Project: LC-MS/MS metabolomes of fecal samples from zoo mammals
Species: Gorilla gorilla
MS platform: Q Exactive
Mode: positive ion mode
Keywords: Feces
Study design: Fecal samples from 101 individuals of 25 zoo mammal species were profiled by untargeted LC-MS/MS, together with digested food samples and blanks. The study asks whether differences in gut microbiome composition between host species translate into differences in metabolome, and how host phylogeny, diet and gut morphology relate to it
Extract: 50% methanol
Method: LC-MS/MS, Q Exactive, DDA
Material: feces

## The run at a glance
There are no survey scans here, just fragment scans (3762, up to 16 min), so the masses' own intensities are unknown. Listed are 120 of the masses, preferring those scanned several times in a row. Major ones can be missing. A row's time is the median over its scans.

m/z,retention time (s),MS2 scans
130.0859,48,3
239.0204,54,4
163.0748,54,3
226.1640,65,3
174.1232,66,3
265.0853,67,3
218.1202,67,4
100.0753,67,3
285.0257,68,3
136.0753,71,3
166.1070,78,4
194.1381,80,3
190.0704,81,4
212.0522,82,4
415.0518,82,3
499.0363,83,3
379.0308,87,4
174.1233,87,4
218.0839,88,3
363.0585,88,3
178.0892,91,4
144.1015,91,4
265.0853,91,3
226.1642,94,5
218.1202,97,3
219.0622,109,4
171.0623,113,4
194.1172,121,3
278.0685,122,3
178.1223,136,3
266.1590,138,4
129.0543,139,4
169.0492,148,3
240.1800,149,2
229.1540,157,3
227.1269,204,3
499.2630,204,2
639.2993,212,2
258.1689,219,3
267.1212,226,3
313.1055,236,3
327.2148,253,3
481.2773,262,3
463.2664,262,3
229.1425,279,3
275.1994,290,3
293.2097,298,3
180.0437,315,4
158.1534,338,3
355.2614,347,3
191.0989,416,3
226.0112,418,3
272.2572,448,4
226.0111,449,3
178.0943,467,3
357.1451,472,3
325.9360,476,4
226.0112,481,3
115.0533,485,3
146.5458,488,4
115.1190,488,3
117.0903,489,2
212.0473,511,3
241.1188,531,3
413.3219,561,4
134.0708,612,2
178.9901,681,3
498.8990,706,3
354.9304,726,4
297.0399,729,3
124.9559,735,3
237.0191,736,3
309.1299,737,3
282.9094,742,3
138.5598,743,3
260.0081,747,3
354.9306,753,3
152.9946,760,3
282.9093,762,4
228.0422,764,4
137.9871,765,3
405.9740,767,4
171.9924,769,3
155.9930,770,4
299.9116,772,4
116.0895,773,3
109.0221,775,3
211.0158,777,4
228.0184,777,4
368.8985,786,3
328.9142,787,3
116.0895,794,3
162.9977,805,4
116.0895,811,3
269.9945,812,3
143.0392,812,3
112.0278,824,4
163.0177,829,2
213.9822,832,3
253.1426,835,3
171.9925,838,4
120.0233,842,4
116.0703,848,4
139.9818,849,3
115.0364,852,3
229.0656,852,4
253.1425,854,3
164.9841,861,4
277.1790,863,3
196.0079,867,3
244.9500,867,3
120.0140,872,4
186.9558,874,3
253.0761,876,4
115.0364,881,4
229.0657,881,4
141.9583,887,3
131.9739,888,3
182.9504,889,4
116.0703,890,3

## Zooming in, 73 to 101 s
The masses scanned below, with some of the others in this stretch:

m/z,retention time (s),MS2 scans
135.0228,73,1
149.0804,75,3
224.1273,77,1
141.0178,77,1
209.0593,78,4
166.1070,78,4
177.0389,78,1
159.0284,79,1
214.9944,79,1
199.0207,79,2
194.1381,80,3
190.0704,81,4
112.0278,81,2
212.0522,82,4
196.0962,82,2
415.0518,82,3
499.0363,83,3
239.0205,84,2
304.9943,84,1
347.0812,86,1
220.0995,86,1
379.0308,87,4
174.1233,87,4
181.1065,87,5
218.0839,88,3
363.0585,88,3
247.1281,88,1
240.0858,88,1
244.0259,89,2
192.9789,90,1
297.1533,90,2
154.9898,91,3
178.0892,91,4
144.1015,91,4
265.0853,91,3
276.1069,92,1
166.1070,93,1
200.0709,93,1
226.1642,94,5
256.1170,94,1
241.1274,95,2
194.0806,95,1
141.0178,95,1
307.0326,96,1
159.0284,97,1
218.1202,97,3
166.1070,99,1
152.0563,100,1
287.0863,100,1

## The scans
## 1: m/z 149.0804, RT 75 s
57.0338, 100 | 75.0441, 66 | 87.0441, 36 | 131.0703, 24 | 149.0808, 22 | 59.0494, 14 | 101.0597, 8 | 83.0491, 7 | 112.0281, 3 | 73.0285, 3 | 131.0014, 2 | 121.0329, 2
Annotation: Level 3: related to the [M+H]+ ion of Ethylene glycol diglycidyl ether, C(COCC1CO1)OCC1CO1, with -C2H2 (-26.0157 Da). Ion C6H13O4+, neutral C6H12O4. Likely change: C2H2 fewer. The scaffold is a hypothesis.
Annotated peaks: 149.0808 C6H13O4+ (precursor) | 131.0703 C6H11O3+ (H2O lost) | 101.0597 C5H9O2+ (CH4O2 lost) | 87.0441 C4H7O2+ (C2H6O2 lost) | 83.0491 C5H7O+ | 75.0441 C3H7O2+ (C3H6O2 lost) | 73.0285 C3H5O2+ (C3H8O2 lost) | 59.0494 C3H7O+ (C3H6O3 lost) | 57.0338 C3H5O+ (C3H8O3 lost)

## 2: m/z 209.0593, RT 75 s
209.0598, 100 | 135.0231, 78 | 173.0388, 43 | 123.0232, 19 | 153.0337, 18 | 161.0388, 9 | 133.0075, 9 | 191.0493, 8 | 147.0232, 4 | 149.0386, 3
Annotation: Precursor ion composition C14H9O2+; no structure assigned.

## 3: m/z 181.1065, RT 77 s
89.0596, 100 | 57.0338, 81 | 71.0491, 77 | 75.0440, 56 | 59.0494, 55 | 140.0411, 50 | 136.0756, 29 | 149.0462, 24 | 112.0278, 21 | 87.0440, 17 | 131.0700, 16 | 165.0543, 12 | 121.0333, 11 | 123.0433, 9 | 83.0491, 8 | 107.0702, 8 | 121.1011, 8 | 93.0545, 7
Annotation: Ion C7H17O5+, likely [M+H]+ of C7H16O5; structure open. Estimated probability 0.97.
Structure candidates for C7H16O5 [M+H]+, most likely first: 12% 3-(2-hydroxy-3-methoxypropoxy)propane-1,2-diol, COCC(O)COCC(O)CO | 8% 3-[(2S)-3-hydroxy-2-methoxypropoxy]propane-1,2-diol, COC(CO)COCC(O)CO | 3% COCC(CO)OC(CO)CO (in silico) | 77% other
Annotated peaks: 131.0700 C6H11O3+ | 107.0702 C4H11O3+ (C3H6O2 lost) | 93.0545 C3H9O3+ (C4H8O2 lost) | 89.0596 C4H9O2+ (C3H8O3 lost) | 87.0440 C4H7O2+ | 83.0491 C5H7O+ | 75.0440 C3H7O2+ | 71.0491 C4H7O+ | 59.0494 C3H7O+ | 57.0338 C3H5O+

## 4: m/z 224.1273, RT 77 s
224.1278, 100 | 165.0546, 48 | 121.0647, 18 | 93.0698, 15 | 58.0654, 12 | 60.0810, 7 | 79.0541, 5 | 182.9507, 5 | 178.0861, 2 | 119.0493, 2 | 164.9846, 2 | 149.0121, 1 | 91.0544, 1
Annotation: Composition C12H18NO3+; not identified further. Estimated probability 1.00.
Structure candidates for C12H18NO3 [M]+, most likely first: 10% tyrosine betaine, C[N+](C)(C)C(Cc1ccc(O)cc1)C(=O)O | 5% C[N+](C)(C)CC(OC(=O)O)c1ccccc1 (in silico) | 85% other
Annotated peaks: 224.1278 C12H18NO3+ (precursor) | 178.0861 C10H12NO2+ (C2H6O lost) | 165.0546 C9H9O3+ (C3H9N lost) | 121.0647 C8H9O+ | 93.0698 C7H9+ | 79.0541 C6H7+ | 60.0810 C3H10N+ | 58.0654 C3H8N+

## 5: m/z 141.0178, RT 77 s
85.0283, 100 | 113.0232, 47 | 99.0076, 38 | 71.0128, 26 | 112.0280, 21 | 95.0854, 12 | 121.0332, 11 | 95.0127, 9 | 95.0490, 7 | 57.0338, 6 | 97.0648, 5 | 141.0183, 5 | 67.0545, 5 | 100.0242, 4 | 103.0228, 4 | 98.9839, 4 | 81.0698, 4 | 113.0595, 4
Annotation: Composition C6H5O4+; not identified further. Estimated probability 0.99.
Annotated peaks: 141.0183 C6H5O4+ (precursor) | 113.0232 C5H5O3+ (CO lost) | 99.0076 C4H3O3+ (C2H2O lost) | 95.0127 C5H3O2+ (CH2O2 lost) | 85.0283 C4H5O2+ (C2O2 lost) | 71.0128 C3H3O2+ (C3H2O2 lost) | 57.0338 C3H5O+ (C3O3 lost)

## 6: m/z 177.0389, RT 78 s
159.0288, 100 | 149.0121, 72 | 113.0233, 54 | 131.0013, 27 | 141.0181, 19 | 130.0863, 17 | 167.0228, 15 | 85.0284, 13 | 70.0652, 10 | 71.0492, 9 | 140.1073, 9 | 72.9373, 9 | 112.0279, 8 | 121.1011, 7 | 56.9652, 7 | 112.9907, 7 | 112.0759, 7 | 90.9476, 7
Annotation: Composition C6H9O6+; not identified further. This ion alone may not settle the call. Estimated probability 0.96.
Annotated peaks: 159.0288 C6H7O5+ (H2O lost) | 141.0181 C6H5O4+ (2 H2O lost) | 113.0233 C5H5O3+ (CH2O2 + H2O lost) | 85.0284 C4H5O2+ (C2H4O4 lost) | 71.0492 C4H7O+

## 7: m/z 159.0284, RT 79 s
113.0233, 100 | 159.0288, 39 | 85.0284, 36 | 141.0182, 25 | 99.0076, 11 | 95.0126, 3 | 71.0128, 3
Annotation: Composition C6H7O5+; not identified further. Estimated probability 1.00.
Annotated peaks: 159.0288 C6H7O5+ (precursor) | 141.0182 C6H5O4+ (H2O lost) | 113.0233 C5H5O3+ (CH2O2 lost) | 99.0076 C4H3O3+ (C2H4O2 lost) | 85.0284 C4H5O2+ (C2H2O3 lost)

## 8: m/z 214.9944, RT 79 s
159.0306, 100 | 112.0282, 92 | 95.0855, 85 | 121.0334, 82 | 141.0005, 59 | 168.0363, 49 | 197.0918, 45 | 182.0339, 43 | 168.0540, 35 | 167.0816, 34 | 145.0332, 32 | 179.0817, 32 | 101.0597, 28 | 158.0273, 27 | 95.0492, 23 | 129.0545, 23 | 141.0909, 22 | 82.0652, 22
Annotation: Formula: undetermined. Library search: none.

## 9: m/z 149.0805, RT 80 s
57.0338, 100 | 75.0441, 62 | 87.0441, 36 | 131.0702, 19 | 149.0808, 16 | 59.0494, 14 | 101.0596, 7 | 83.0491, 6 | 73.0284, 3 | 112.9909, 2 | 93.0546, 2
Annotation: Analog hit: Ethylene glycol diglycidyl ether | C(COCC1CO1)OCC1CO1 | [M+H]+ | delta -26.0157 | -C2H2. Likely C6H12O4, observed as [M+H]+. Reads as C2H2 fewer. The scaffold is a hypothesis.
Annotated peaks: 149.0808 C6H13O4+ (precursor) | 131.0702 C6H11O3+ (H2O lost) | 101.0596 C5H9O2+ (CH4O2 lost) | 93.0546 C3H9O3+ (C3H4O lost) | 87.0441 C4H7O2+ (C2H6O2 lost) | 83.0491 C5H7O+ | 75.0441 C3H7O2+ (C3H6O2 lost) | 73.0284 C3H5O2+ (C3H8O2 lost) | 59.0494 C3H7O+ (C3H6O3 lost) | 57.0338 C3H5O+ (C3H8O3 lost)

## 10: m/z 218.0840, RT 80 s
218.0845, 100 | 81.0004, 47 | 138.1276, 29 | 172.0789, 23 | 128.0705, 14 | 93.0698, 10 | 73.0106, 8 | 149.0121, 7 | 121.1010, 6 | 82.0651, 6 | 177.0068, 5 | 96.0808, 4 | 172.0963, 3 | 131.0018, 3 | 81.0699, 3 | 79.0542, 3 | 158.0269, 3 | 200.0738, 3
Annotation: Ion C9H16NO3S+, likely [M+H]+ of C9H15NO3S; structure open. Estimated probability 0.74.
Annotated peaks: 218.0845 C9H16NO3S+ (precursor) | 200.0738 C9H14NO2S+ (H2O lost) | 172.0963 C8H14NO3+ (CH2S lost) | 172.0789 C8H14NOS+ (CH2O2 lost) | 158.0269 C6H8NO2S+ (C3H8O lost) | 138.1276 C9H16N+ (SO3 lost) | 128.0705 C6H10NO2+ (C3H6OS lost) | 121.1010 C9H13+ (H3NO3S lost) | 96.0808 C6H10N+ | 93.0698 C7H9+ | 82.0651 C5H8N+ | 81.0699 C6H9+ | 81.0004 CH5O2S+ | 79.0542 C6H7+ | 73.0106 C3H5S+

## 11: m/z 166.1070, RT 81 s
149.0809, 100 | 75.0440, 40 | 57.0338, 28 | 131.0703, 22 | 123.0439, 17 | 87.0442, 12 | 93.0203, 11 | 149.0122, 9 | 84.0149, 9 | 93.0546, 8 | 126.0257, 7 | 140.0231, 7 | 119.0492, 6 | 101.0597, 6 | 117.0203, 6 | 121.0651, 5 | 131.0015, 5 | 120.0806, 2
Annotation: Ion C6H16NO4+, likely [M+NH4]+ of C6H12O4; structure open. Estimated probability 0.96.
Structure candidates for C6H12O4 [M+NH4]+, most likely first: 12% Glycerol 1-propanoate, CCC(=O)OCC(O)CO | 11% 3-(oxiran-2-ylmethoxy)propane-1,2-diol, OCC(O)COCC1CO1 | 7% 2-(2-hydroxyethyl)-1,3-dioxan-5-ol, OCCC1OCC(O)CO1 | 5% [5-(hydroxymethyl)-1,4-dioxan-2-yl]methanol, OCC1COC(CO)CO1 | 65% other
Annotated peaks: 149.0809 C6H13O4+ (NH3 lost) | 131.0703 C6H11O3+ (H2O + NH3 lost) | 101.0597 C5H9O2+ | 93.0546 C3H9O3+ (C3H7NO lost) | 87.0442 C4H7O2+ | 75.0440 C3H7O2+ (C3H9NO2 lost) | 57.0338 C3H5O+

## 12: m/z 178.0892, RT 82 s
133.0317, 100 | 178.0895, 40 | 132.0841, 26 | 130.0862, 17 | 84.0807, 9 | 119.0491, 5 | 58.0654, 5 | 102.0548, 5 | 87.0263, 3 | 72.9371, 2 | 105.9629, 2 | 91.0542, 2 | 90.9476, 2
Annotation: Ion C7H16NO2S+, likely [M+H]+ of C7H15NO2S; structure open. Estimated probability 0.99. Likely class: Carboxylic acids and derivatives.
Structure candidates for C7H15NO2S [M+H]+, most likely first: 11% 2-(ethylamino)-4-methylsulfanylbutanoic acid, CCNC(CCSC)C(=O)O | 89% other
Annotated peaks: 178.0895 C7H16NO2S+ (precursor) | 133.0317 C5H9O2S+ (C2H7N lost) | 132.0841 C6H14NS+ (CH2O2 lost) | 130.0862 C6H12NO2+ (CH4S lost) | 102.0548 C4H8NO2+ (C3H8S lost) | 84.0807 C5H10N+ (C2H6O2S lost) | 58.0654 C3H8N+

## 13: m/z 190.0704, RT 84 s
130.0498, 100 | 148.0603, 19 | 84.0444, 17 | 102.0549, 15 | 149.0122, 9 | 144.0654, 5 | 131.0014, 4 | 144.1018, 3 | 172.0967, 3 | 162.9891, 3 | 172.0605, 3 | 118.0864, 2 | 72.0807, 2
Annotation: [M+H]+, C7H11NO5, O=C(O)C(CCC(=O)O)N=C(C)O, N-acetyl-dl-glutamic acid [level 2].
Annotated peaks: 172.0605 C7H10NO4+ (H2O lost) | 148.0603 C5H10NO4+ (C2H2O lost) | 144.0654 C6H10NO3+ (CH2O2 lost) | 130.0498 C5H8NO3+ (*CC(N=C(C)O)C(=O)O) | 102.0549 C4H8NO2+ (C3H4O3 lost) | 84.0444 C4H6NO+

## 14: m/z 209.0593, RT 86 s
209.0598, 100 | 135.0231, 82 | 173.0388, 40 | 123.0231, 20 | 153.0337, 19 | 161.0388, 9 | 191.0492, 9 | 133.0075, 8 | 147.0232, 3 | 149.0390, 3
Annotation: Level 4: C14H9O2+.

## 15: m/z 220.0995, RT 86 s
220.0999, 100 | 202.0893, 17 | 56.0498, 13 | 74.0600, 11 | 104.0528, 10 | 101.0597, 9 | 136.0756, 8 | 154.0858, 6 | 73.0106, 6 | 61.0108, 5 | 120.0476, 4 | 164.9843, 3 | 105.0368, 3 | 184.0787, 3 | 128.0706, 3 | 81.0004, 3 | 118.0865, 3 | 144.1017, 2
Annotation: Ion C9H18NO3S+, likely [M+H]+ of C9H17NO3S; structure open. Estimated probability 0.73. Likely class: Carboxylic acids and derivatives.
Annotated peaks: 220.0999 C9H18NO3S+ (precursor) | 202.0893 C9H16NO2S+ (H2O lost) | 184.0787 C9H14NOS+ (2 H2O lost) | 154.0858 C8H12NO2+ | 144.1017 C7H14NO2+ (C2H4OS lost) | 136.0756 C8H10NO+ | 128.0706 C6H10NO2+ (C3H8OS lost) | 120.0476 C4H10NOS+ | 118.0865 C5H12NO2+ | 105.0368 C4H9OS+ | 104.0528 C4H10NS+ | 101.0597 C5H9O2+ | 81.0004 CH5O2S+ | 74.0600 C3H8NO+ | 73.0106 C3H5S+ | 61.0108 C2H5S+ | 56.0498 C3H6N+

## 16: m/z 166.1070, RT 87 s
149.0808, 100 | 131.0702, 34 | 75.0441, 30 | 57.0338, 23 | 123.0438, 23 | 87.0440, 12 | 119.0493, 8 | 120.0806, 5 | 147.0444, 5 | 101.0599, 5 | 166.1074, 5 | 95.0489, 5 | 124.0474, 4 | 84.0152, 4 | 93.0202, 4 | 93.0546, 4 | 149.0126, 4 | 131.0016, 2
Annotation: Ion C6H16NO4+, likely [M+NH4]+ of C6H12O4; structure open. Estimated probability 0.97.
Structure candidates for C6H12O4 [M+NH4]+, most likely first: 12% Glycerol 1-propanoate, CCC(=O)OCC(O)CO | 11% 3-(oxiran-2-ylmethoxy)propane-1,2-diol, OCC(O)COCC1CO1 | 7% 2-(2-hydroxyethyl)-1,3-dioxan-5-ol, OCCC1OCC(O)CO1 | 5% [5-(hydroxymethyl)-1,4-dioxan-2-yl]methanol, OCC1COC(CO)CO1 | 65% other
Annotated peaks: 166.1074 C6H16NO4+ (precursor) | 149.0808 C6H13O4+ (NH3 lost) | 131.0702 C6H11O3+ (H2O + NH3 lost) | 101.0599 C5H9O2+ | 95.0489 C6H7O+ | 87.0440 C4H7O2+ | 75.0441 C3H7O2+ (C3H9NO2 lost) | 57.0338 C3H5O+

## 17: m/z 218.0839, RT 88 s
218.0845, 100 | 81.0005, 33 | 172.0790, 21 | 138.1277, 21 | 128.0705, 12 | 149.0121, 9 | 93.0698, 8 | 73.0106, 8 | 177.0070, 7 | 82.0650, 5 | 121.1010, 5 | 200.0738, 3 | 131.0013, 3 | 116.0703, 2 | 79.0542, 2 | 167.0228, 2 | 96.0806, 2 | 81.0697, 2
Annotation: Ion C9H16NO3S+, likely [M+H]+ of C9H15NO3S; structure open. Estimated probability 0.75.
Annotated peaks: 218.0845 C9H16NO3S+ (precursor) | 200.0738 C9H14NO2S+ (H2O lost) | 172.0790 C8H14NOS+ (CH2O2 lost) | 138.1277 C9H16N+ (SO3 lost) | 128.0705 C6H10NO2+ (C3H6OS lost) | 121.1010 C9H13+ (H3NO3S lost) | 116.0703 C5H10NO2+ | 96.0806 C6H10N+ | 93.0698 C7H9+ | 82.0650 C5H8N+ | 81.0697 C6H9+ | 81.0005 CH5O2S+ | 79.0542 C6H7+ | 73.0106 C3H5S+

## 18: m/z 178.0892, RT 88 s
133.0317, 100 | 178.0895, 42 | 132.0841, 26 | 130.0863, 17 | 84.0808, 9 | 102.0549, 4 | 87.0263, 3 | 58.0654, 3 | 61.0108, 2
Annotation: Ion C7H16NO2S+, likely [M+H]+ of C7H15NO2S; structure open. Estimated probability 1.00. Likely class: Carboxylic acids and derivatives.
Structure candidates for C7H15NO2S [M+H]+, most likely first: 35% 2-(dimethylamino)-4-methylsulfanylbutanoic acid, CSCCC(C(=O)O)N(C)C | 6% 2-(ethylamino)-4-methylsulfanylbutanoic acid, CCNC(CCSC)C(=O)O | 59% other
Annotated peaks: 178.0895 C7H16NO2S+ (precursor) | 133.0317 C5H9O2S+ (C2H7N lost) | 132.0841 C6H14NS+ (CH2O2 lost) | 130.0863 C6H12NO2+ (CH4S lost) | 102.0549 C4H8NO2+ (C3H8S lost) | 84.0808 C5H10N+ (C2H6O2S lost)

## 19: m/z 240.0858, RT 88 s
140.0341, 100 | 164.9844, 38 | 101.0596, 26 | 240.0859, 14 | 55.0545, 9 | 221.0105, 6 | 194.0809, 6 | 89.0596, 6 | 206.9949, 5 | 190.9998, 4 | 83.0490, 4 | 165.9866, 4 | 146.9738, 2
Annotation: Ion formula probably C11H14NO5+. Estimated probability 0.60.
Annotated peaks: 240.0859 C11H14NO5+ (precursor) | 194.0809 C10H12NO3+ (CH2O2 lost) | 140.0341 C6H6NO3+ | 101.0596 C5H9O2+ | 89.0596 C4H9O2+ | 83.0490 C5H7O+ | 55.0545 C4H7+

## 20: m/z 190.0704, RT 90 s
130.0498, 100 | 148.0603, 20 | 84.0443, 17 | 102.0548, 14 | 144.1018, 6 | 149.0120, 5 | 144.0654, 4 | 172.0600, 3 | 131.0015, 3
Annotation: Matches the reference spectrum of N-acetyl-dl-glutamic acid. Formula C7H11NO5, ion [M+H]+, structure CC(O)=NC(CCC(=O)O)C(=O)O.
Annotated peaks: 172.0600 C7H10NO4+ (H2O lost) | 148.0603 C5H10NO4+ (C2H2O lost) | 144.0654 C6H10NO3+ (CH2O2 lost) | 130.0498 C5H8NO3+ (*CC(N=C(C)O)C(=O)O) | 102.0548 C4H8NO2+ (C3H4O3 lost) | 84.0443 C4H6NO+

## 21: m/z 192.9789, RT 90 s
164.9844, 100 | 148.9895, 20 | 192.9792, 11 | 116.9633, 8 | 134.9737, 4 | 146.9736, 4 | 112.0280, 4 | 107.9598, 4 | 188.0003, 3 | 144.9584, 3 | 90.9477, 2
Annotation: Reads as inorganic or metal-containing ion. Estimated probability 0.80.

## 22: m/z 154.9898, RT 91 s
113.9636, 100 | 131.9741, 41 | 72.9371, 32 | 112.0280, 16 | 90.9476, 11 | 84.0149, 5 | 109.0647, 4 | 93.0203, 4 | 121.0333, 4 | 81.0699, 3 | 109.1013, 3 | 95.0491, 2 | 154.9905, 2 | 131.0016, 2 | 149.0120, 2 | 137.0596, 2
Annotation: Reads as inorganic or metal-containing ion. Estimated probability 0.80.

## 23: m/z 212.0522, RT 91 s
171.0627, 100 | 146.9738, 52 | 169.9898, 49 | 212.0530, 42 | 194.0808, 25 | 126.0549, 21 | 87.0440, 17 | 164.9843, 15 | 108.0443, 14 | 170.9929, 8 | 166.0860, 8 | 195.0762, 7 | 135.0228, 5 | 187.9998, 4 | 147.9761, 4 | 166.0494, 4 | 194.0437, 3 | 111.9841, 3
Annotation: Comes out with scan 13, and the two masses fit one molecule, C7H11NO5, as [M+H]+ there and [M+Na]+ here. That would make the ion C7H11NNaO5+.

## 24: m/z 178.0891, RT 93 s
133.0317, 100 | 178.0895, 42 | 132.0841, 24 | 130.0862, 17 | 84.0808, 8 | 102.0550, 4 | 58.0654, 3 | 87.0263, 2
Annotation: Ion C7H16NO2S+, likely [M+H]+ of C7H15NO2S; structure open. Estimated probability 1.00.
Structure candidates for C7H15NO2S [M+H]+, most likely first: 35% 2-(dimethylamino)-4-methylsulfanylbutanoic acid, CSCCC(C(=O)O)N(C)C | 6% 2-(ethylamino)-4-methylsulfanylbutanoic acid, CCNC(CCSC)C(=O)O | 59% other
Annotated peaks: 178.0895 C7H16NO2S+ (precursor) | 133.0317 C5H9O2S+ (C2H7N lost) | 132.0841 C6H14NS+ (CH2O2 lost) | 130.0862 C6H12NO2+ (CH4S lost) | 102.0550 C4H8NO2+ (C3H8S lost) | 84.0808 C5H10N+ (C2H6O2S lost)

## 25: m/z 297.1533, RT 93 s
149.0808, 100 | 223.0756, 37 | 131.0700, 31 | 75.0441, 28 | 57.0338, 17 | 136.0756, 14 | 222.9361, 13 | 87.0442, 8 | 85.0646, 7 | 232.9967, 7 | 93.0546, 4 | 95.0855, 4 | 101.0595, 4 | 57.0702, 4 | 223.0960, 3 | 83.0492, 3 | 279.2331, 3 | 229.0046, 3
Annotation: Ion formula probably C12H25O8+. Estimated probability 0.85.
Annotated peaks: 149.0808 C6H13O4+ | 131.0700 C6H11O3+ | 87.0442 C4H7O2+ | 85.0646 C5H9O+ | 75.0441 C3H7O2+ | 57.0338 C3H5O+

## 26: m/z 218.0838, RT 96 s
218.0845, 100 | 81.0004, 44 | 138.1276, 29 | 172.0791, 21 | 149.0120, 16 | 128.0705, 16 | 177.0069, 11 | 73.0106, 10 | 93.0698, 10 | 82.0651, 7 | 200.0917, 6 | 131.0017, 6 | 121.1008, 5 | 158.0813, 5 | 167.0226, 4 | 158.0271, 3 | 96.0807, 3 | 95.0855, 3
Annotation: Ion C9H16NO3S+, likely [M+H]+ of C9H15NO3S; structure open. Estimated probability 0.75.
Annotated peaks: 218.0845 C9H16NO3S+ (precursor) | 172.0791 C8H14NOS+ (CH2O2 lost) | 158.0813 C7H12NO3+ (C2H4S lost) | 158.0271 C6H8NO2S+ (C3H8O lost) | 138.1276 C9H16N+ (SO3 lost) | 128.0705 C6H10NO2+ (C3H6OS lost) | 121.1008 C9H13+ (H3NO3S lost) | 96.0807 C6H10N+ | 95.0855 C7H11+ | 93.0698 C7H9+ | 82.0651 C5H8N+ | 81.0004 CH5O2S+ | 73.0106 C3H5S+

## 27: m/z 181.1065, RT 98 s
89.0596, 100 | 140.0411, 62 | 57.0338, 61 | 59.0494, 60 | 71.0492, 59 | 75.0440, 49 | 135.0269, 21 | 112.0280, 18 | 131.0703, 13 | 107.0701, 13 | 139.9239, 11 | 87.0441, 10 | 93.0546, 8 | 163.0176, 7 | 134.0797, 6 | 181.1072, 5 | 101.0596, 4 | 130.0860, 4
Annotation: Ion C7H17O5+, likely [M+H]+ of C7H16O5; structure open. Estimated probability 0.97. Likely class: Glycerolipids.
Structure candidates for C7H16O5 [M+H]+, most likely first: 16% 3-(2-hydroxy-3-methoxypropoxy)propane-1,2-diol, COCC(O)COCC(O)CO | 12% 3-[(2S)-3-hydroxy-2-methoxypropoxy]propane-1,2-diol, COC(CO)COCC(O)CO | 5% COCC(CO)OC(CO)CO (in silico) | 4% 2-(2-hydroxy-3-methoxypropoxy)propane-1,3-diol, COCC(O)COC(CO)CO | 63% other
Annotated peaks: 181.1072 C7H17O5+ (precursor) | 131.0703 C6H11O3+ | 107.0701 C4H11O3+ (C3H6O2 lost) | 101.0596 C5H9O2+ | 93.0546 C3H9O3+ (C4H8O2 lost) | 89.0596 C4H9O2+ (C3H8O3 lost) | 87.0441 C4H7O2+ | 75.0440 C3H7O2+ | 71.0492 C4H7O+ | 59.0494 C3H7O+ | 57.0338 C3H5O+

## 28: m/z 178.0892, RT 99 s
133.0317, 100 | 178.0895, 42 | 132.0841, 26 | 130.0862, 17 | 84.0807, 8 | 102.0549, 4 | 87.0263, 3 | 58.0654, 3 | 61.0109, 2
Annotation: Ion C7H16NO2S+, likely [M+H]+ of C7H15NO2S; structure open. Estimated probability 1.00. Likely class: Carboxylic acids and derivatives.
Structure candidates for C7H15NO2S [M+H]+, most likely first: 35% 2-(dimethylamino)-4-methylsulfanylbutanoic acid, CSCCC(C(=O)O)N(C)C | 6% 2-(ethylamino)-4-methylsulfanylbutanoic acid, CCNC(CCSC)C(=O)O | 59% other
Annotated peaks: 178.0895 C7H16NO2S+ (precursor) | 133.0317 C5H9O2S+ (C2H7N lost) | 132.0841 C6H14NS+ (CH2O2 lost) | 130.0862 C6H12NO2+ (CH4S lost) | 102.0549 C4H8NO2+ (C3H8S lost) | 84.0807 C5H10N+ (C2H6O2S lost)

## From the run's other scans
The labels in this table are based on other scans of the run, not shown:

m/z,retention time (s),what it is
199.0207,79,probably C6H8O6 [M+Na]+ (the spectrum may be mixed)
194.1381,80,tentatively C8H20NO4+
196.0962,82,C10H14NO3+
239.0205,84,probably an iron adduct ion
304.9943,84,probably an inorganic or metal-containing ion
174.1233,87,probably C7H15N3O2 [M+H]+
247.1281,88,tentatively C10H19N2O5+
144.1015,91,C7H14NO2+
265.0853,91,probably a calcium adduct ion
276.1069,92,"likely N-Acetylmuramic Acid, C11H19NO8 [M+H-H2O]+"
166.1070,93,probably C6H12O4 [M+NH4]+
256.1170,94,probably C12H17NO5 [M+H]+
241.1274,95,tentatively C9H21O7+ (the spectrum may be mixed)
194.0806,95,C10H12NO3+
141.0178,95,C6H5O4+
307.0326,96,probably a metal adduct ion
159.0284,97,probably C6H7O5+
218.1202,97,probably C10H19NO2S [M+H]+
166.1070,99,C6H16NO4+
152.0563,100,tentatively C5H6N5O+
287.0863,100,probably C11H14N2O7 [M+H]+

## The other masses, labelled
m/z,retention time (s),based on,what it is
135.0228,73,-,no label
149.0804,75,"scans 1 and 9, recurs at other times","probably C6H12O4 [M+H]+ (perhaps background, or a peak's tail)"
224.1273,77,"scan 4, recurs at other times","C12H18NO3+ (perhaps background, or a peak's tail)"
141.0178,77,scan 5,C6H5O4+
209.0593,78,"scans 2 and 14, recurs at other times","C14H9O2+ (perhaps background, or a peak's tail)"
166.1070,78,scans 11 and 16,probably C6H12O4 [M+NH4]+
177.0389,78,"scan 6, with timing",probably [M+H]+ of the molecule that gives 199.0207 (C6H8O6)
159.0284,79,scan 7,C6H7O5+
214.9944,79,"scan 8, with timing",probably [M+K]+ of the molecule that gives 199.0207 (C6H8O6)
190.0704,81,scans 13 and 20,"putatively N-acetyl-dl-glutamic acid, C7H11NO5 [M+H]+"
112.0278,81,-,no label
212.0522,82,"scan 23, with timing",probably [M+Na]+ of the molecule that gives 190.0704 (putatively N-acetyl-dl-glutamic acid)
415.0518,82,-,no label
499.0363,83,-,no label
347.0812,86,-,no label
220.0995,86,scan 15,probably C9H17NO3S [M+H]+
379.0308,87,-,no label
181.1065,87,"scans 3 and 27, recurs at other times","probably C7H16O5 [M+H]+ (perhaps background, or a peak's tail)"
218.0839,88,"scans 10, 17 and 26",probably C9H15NO3S [M+H]+
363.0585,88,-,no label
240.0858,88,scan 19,tentatively C11H14NO5+
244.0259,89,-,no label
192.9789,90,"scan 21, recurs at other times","probably an inorganic or metal-containing ion (perhaps background, or a peak's tail)"
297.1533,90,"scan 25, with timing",probably [2M+H]+ of the molecule that gives 166.1070 (C6H12O4)
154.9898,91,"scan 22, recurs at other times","probably an inorganic or metal-containing ion (perhaps background, or a peak's tail)"
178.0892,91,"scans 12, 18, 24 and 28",probably C7H15NO2S [M+H]+
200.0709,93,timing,probably [M+Na]+ of the molecule that gives 178.0892 (C7H15NO2S)
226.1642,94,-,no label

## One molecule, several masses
- At 79 s, 3 masses probably come from one molecule, C6H8O6: 199.0207 [M+Na]+, 177.0389 [M+H]+ and 214.9944 [M+K]+.
- At 81 s, 2 masses probably come from one molecule, putatively N-acetyl-dl-glutamic acid (C7H11NO5): 190.0704 [M+H]+ and 212.0522 [M+Na]+.
- At 91 s, 2 masses probably come from one molecule, C7H15NO2S: 178.0892 [M+H]+ and 200.0709 [M+Na]+.
- At 93 s, 2 masses probably come from one molecule, C6H12O4: 166.1070 [M+NH4]+ and 297.1533 [2M+H]+.